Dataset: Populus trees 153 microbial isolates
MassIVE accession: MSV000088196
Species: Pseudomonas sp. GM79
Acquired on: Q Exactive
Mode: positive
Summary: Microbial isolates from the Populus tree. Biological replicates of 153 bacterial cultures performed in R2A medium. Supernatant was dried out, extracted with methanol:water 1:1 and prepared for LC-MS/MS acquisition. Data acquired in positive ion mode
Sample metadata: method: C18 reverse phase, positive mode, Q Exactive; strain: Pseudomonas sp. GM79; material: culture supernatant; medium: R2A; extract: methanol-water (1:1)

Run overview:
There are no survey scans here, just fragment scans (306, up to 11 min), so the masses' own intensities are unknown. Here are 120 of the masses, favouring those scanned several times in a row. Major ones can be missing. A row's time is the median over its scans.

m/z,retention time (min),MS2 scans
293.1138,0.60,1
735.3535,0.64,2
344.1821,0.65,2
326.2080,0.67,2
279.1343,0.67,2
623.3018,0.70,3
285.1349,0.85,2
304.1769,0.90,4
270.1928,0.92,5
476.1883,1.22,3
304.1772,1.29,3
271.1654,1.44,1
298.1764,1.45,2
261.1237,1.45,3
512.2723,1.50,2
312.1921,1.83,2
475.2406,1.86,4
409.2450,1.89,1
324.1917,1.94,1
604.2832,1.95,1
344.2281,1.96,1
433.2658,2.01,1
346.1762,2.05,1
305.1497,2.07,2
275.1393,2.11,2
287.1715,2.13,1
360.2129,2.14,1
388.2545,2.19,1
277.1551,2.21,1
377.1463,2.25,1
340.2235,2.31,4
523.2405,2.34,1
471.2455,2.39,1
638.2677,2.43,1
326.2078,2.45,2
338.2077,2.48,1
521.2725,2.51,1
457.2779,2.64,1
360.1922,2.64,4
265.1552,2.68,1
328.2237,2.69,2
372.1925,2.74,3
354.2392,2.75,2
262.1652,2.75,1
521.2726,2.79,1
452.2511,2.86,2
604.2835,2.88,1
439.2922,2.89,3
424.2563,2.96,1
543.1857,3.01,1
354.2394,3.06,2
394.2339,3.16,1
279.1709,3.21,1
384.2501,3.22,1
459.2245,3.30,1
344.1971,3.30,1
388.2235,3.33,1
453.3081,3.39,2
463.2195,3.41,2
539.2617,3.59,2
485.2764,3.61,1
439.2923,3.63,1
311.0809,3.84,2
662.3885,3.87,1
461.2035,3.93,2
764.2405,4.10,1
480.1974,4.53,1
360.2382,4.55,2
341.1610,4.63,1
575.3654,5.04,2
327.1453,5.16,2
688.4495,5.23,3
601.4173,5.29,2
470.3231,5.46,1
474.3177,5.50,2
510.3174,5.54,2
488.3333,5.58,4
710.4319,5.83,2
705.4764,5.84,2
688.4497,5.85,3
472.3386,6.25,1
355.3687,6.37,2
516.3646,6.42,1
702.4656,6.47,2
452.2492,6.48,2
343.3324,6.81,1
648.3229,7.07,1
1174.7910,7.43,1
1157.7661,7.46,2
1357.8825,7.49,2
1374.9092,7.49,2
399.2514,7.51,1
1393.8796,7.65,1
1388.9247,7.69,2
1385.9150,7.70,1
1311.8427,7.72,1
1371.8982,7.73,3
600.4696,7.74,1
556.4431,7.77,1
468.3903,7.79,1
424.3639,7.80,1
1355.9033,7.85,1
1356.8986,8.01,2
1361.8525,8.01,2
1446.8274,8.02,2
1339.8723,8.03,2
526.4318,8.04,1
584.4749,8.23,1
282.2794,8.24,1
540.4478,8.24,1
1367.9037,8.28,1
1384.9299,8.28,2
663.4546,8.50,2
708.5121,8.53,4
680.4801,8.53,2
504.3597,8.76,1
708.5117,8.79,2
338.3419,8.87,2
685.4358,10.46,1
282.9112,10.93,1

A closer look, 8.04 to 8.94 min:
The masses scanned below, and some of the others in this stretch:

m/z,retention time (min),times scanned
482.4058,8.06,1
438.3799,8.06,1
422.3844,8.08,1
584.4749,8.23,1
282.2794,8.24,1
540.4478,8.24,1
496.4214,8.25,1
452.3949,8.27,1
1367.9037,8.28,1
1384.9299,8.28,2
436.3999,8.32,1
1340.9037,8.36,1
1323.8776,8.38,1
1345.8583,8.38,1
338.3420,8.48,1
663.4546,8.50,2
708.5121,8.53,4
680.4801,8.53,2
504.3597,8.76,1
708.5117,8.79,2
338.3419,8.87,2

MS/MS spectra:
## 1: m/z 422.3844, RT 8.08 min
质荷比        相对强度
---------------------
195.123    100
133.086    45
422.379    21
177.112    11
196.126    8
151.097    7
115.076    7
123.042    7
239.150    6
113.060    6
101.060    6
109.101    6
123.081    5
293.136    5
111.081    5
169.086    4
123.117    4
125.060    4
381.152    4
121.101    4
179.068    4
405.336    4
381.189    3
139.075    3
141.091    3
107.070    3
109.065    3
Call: Likely formula C23H48O5 ([M+NH4]+, ion C23H52NO5+).
Peak formulas, by exact mass:
- 101.060 C5H9O2+
- 109.101 C8H13+
- 111.081 C7H11O+
- 113.060 C6H9O2+
- 115.076 C6H11O2+
- 123.081 C8H11O+
- 123.117 C9H15+
- 151.097 C6H15O4+
- 195.123 C8H19O5+
Candidates for C23H48O5 [M+NH4]+, with the chance of each:
- 2-[2-[2-(2-pentadecoxyethoxy)ethoxy]ethoxy]ethanol, CCCCCCCCCCCCCCCOCCOCCOCCOCCO: 48%
- not listed: 52%

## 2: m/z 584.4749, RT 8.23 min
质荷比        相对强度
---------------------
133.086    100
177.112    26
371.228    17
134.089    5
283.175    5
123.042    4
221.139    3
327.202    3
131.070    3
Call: Tentative composition C30H66NO9+.
Peak formulas, by exact mass:
- 133.086 C6H13O3+
- 177.112 C8H17O4+
- 283.175 C12H27O7+
- 371.228 C16H35O9+
Candidates for C30H62O9 [M+NH4]+, with the chance of each:
- CCCCCCCCCCCCCCOCCOCCOCCOCCOCCOCCOCCOCCO: 47%
- not listed: 53%

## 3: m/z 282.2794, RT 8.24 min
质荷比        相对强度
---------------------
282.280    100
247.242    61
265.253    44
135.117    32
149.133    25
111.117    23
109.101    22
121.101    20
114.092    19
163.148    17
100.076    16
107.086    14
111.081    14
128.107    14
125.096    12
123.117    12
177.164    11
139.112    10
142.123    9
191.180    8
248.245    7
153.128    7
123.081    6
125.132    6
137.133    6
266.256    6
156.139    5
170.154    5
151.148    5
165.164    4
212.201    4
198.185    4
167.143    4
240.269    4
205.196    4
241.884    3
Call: Tentatively the lipid FA 18:1 amide (C18H35NO, [M+H]+).
Peak formulas, by exact mass:
- 100.076 C5H10NO+
- 107.086 C8H11+
- 109.101 C8H13+
- 111.081 C7H11O+
- 111.117 C8H15+
- 114.092 C6H12NO+
- 121.101 C9H13+
- 123.081 C8H11O+
- 123.117 C9H15+
- 125.096 C8H13O+
- 125.132 C9H17+
- 128.107 C7H14NO+
- 135.117 C10H15+
- 137.133 C10H17+
- 139.112 C9H15O+
- 142.123 C8H16NO+
- 149.133 C11H17+
- 151.148 C11H19+
- 153.128 C10H17O+
- 156.139 C9H18NO+
- 165.164 C12H21+
- 167.143 C11H19O+
- 170.154 C10H20NO+
- 198.185 C12H24NO+
- 205.196 C15H25+
- 212.201 C13H26NO+
- 240.269 C16H34N+
- 247.242 C18H31+
- 265.253 C18H33O+
- 282.280 C18H36NO+ precursor

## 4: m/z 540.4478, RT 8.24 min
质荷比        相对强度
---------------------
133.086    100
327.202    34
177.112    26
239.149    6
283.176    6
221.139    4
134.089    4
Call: [M+NH4]+ of C28H58O8; a weak lead is CCCCCCCCCCCCCCOCCOCCOCCOCCOCCOCCOCCO or something close to it. Class: Organooxygen compounds.
Peak formulas, by exact mass:
- 239.149 C10H23O6+
- 283.176 C12H27O7+
- 327.202 C14H31O8+

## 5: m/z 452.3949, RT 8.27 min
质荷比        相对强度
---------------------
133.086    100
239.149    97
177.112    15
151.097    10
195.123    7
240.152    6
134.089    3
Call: Likely formula C24H50O6 ([M+NH4]+, ion C24H54NO6+).
Peak formulas, by exact mass:
- 151.097 C6H15O4+
- 195.123 C8H19O5+
- 239.149 C10H23O6+

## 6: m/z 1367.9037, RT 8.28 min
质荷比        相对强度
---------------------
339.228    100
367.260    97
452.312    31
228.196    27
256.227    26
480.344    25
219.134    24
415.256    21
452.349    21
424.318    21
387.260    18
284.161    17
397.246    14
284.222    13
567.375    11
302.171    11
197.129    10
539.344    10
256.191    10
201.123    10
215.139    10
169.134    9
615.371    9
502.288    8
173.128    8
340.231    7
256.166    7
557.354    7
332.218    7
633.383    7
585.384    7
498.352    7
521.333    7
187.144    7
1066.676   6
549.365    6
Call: Fragments with one fitting formula: 173.128 C8H17N2O2+, 169.134 C9H17N2O+.

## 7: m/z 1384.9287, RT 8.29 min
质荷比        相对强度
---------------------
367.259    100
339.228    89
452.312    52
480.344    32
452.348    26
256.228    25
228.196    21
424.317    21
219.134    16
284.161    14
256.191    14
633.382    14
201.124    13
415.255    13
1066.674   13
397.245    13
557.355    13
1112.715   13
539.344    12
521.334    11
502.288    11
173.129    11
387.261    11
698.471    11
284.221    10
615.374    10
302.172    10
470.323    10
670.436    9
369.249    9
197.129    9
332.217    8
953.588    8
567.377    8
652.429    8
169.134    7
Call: Fragments with one fitting formula: 173.129 C8H17N2O2+, 169.134 C9H17N2O+.

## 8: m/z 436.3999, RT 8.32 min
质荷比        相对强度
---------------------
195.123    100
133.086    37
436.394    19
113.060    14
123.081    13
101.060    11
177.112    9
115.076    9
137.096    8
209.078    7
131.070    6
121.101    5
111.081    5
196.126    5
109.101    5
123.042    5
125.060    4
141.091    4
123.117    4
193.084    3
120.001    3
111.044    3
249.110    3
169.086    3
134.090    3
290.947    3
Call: [M+NH4]+ of C24H50O5; a weak lead is 2-[2-[2-(2-hexadecoxyethoxy)ethoxy]ethoxy]ethanol, CCCCCCCCCCCCCCCCOCCOCCOCCOCCO or something close to it. Class: Organooxygen compounds.
Peak formulas, by exact mass:
- 101.060 C5H9O2+
- 109.101 C8H13+
- 111.081 C7H11O+
- 113.060 C6H9O2+
- 115.076 C6H11O2+
- 121.101 C9H13+
- 123.081 C8H11O+
- 131.070 C6H11O3+
- 137.096 C9H13O+
- 195.123 C8H19O5+

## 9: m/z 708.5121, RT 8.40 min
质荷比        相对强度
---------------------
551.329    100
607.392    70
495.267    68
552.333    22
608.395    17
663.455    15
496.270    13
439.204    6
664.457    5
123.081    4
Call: Precursor loses C2H7N to 663.455. Ranked ion formulas (unconfirmed): C44H71NO4P+ 0.13.

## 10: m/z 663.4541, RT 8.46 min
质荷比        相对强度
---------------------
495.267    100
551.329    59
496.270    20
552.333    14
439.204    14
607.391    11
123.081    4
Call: Likely Tris(2,4-di-tert-butylphenyl)phosphate, CC(C)(C)c1ccc(OP(=O)(Oc2ccc(C(C)(C)C)cc2C(C)(C)C)Oc2ccc(C(C)(C)C)cc2C(C)(C)C)c(C(C)(C)C)c1 (C42H63O4P, [M+H]+).
Peak formulas, by exact mass:
- 123.081 C8H11O+
- 439.204 C26H32O4P+
- 495.267 C30H40O4P+
- 551.329 C34H48O4P+
- 607.391 C38H56O4P+
Candidates for C42H63O4P [M+H]+, with the chance of each:
- Tris(2,4-di-tert-butylphenyl)phosphate, CC(C)(C)c1ccc(OP(=O)(Oc2ccc(C(C)(C)C)cc2C(C)(C)C)Oc2ccc(C(C)(C)C)cc2C(C)(C)C)c(C(C)(C)C)c1: 83%
- not listed: 17%

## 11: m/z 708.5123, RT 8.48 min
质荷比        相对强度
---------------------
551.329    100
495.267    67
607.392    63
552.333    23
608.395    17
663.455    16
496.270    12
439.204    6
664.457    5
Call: Precursor loses C2H7N to 663.455. Ranked ion formulas (unconfirmed): C44H71NO4P+ 0.15.

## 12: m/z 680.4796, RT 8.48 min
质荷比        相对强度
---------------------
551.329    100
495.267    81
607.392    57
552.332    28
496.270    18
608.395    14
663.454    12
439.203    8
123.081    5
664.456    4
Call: Appears at about the same time as scan 10, and together they fit one molecule, C42H63O4P, as [M+H]+ there and [M+NH4]+ here. Likely Tris(2,4-di-tert-butylphenyl)phosphate, CC(C)(C)c1ccc(OP(=O)(Oc2ccc(C(C)(C)C)cc2C(C)(C)C)Oc2ccc(C(C)(C)C)cc2C(C)(C)C)c(C(C)(C)C)c1 (C42H63O4P, [M+NH4]+). Class: Organic phosphoric acids and derivatives.
Peak formulas, by exact mass:
- 123.081 C8H11O+
- 439.203 C26H32O4P+
- 495.267 C30H40O4P+
- 551.329 C34H48O4P+
- 607.392 C38H56O4P+
- 663.454 C42H64O4P+
Candidates for C42H63O4P [M+NH4]+, with the chance of each:
- Tris(2,4-di-tert-butylphenyl)phosphate, CC(C)(C)c1ccc(OP(=O)(Oc2ccc(C(C)(C)C)cc2C(C)(C)C)Oc2ccc(C(C)(C)C)cc2C(C)(C)C)c(C(C)(C)C)c1: 79%
- not listed: 21%

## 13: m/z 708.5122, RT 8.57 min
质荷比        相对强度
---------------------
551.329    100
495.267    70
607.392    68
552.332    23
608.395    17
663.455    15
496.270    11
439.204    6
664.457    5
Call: Precursor loses C2H7N to 663.455. Ranked ion formulas (unconfirmed): C44H71NO4P+ 0.14.

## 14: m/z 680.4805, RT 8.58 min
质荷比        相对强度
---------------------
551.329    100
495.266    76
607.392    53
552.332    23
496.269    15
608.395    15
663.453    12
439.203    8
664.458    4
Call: Elutes with scan 10, and the two masses fit one molecule, C42H63O4P, as [M+H]+ there and [M+NH4]+ here. Likely Tris(2,4-di-tert-butylphenyl)phosphate, CC(C)(C)c1ccc(OP(=O)(Oc2ccc(C(C)(C)C)cc2C(C)(C)C)Oc2ccc(C(C)(C)C)cc2C(C)(C)C)c(C(C)(C)C)c1 (C42H63O4P, [M+NH4]+).
Peak formulas, by exact mass:
- 439.203 C26H32O4P+
- 495.266 C30H40O4P+
- 551.329 C34H48O4P+
- 607.392 C38H56O4P+
- 663.453 C42H64O4P+
Candidates for C42H63O4P [M+NH4]+, with the chance of each:
- Tris(2,4-di-tert-butylphenyl)phosphate, CC(C)(C)c1ccc(OP(=O)(Oc2ccc(C(C)(C)C)cc2C(C)(C)C)Oc2ccc(C(C)(C)C)cc2C(C)(C)C)c(C(C)(C)C)c1: 80%
- not listed: 20%

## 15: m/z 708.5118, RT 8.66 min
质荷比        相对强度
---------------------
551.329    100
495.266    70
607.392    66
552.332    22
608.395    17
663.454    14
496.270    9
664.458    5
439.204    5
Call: Precursor loses C2H7N to 663.454. Ranked ion formulas (unconfirmed): C44H71NO4P+ 0.18.

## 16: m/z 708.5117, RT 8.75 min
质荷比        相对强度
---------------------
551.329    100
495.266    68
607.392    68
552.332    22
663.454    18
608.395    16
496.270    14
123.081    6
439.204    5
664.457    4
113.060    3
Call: Precursor loses C2H7N to 663.454. Fragments with one fitting formula: 123.081 C8H11O+. Ranked ion formulas (unconfirmed): C44H71NO4P+ 0.11.

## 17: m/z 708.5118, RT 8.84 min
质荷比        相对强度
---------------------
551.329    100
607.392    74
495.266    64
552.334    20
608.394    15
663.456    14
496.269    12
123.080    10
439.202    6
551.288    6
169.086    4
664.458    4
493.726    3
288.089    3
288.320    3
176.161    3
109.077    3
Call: Precursor loses C2H7N to 663.456. Fragments with one fitting formula: 123.080 C8H11O+.

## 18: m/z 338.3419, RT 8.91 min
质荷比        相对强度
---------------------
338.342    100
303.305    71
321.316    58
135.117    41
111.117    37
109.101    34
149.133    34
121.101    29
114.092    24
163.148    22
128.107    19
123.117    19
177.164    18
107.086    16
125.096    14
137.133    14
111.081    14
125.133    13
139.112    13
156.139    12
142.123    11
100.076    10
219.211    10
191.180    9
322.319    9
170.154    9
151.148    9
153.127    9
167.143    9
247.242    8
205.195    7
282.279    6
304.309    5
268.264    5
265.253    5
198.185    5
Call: C22H43NO, seen as [M+H]+: FA 22:1 amide.
Peak formulas, by exact mass:
- 109.101 C8H13+
- 111.117 C8H15+
- 114.092 C6H12NO+
- 121.101 C9H13+
- 123.117 C9H15+
- 125.133 C9H17+
- 128.107 C7H14NO+
- 135.117 C10H15+
- 137.133 C10H17+
- 139.112 C9H15O+
- 142.123 C8H16NO+
- 149.133 C11H17+
- 151.148 C11H19+
- 153.127 C10H17O+
- 156.139 C9H18NO+
- 163.148 C12H19+
- 167.143 C11H19O+
- 170.154 C10H20NO+
- 177.164 C13H21+
- 198.185 C12H24NO+
- 265.253 C18H33O+
- 268.264 C17H34NO+
- 282.279 C18H36NO+
- 303.305 C22H39+
- 321.316 C22H41O+
- 338.342 C22H44NO+ precursor

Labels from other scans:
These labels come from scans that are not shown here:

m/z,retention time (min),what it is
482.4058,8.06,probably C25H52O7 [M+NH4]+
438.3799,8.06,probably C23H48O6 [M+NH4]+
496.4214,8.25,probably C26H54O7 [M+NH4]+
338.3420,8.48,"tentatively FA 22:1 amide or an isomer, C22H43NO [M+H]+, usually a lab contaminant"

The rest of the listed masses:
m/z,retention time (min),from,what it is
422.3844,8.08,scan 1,probably C23H48O5 [M+NH4]+
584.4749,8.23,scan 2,tentatively C30H66NO9+
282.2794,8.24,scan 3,"tentatively FA 18:1 amide, C18H35NO [M+H]+, usually a lab contaminant"
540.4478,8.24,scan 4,"tentatively CCCCCCCCCCCCCCOCCOCCOCCOCCOCCOCCOCCO or an isomer, C28H58O8 [M+NH4]+, usually a lab contaminant"
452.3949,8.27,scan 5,probably C24H50O6 [M+NH4]+
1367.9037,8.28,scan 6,unlabelled
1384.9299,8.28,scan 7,unlabelled
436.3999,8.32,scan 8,"tentatively 2-[2-[2-(2-hexadecoxyethoxy)ethoxy]ethoxy]ethanol or an isomer, C24H50O5 [M+NH4]+, usually a lab contaminant"
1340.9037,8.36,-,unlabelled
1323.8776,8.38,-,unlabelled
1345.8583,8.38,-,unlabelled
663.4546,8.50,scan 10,"likely Tris(2,4-di-tert-butylphenyl)phosphate, C42H63O4P [M+H]+, usually a lab contaminant"
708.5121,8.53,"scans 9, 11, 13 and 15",unlabelled
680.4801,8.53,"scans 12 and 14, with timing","probably [M+NH4]+ of the molecule that gives 663.4546 (likely Tris(2,4-di-tert-butylphenyl)phosphate), usually a lab contaminant"
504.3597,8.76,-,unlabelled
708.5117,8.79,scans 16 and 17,unlabelled
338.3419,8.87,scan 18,"putatively FA 22:1 amide, C22H43NO [M+H]+, usually a lab contaminant"

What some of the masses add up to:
- At 8.50 min, 2 masses probably come from one molecule, likely Tris(2,4-di-tert-butylphenyl)phosphate (C42H63O4P), usually a lab contaminant: 663.4546 [M+H]+ and 680.4801 [M+NH4]+.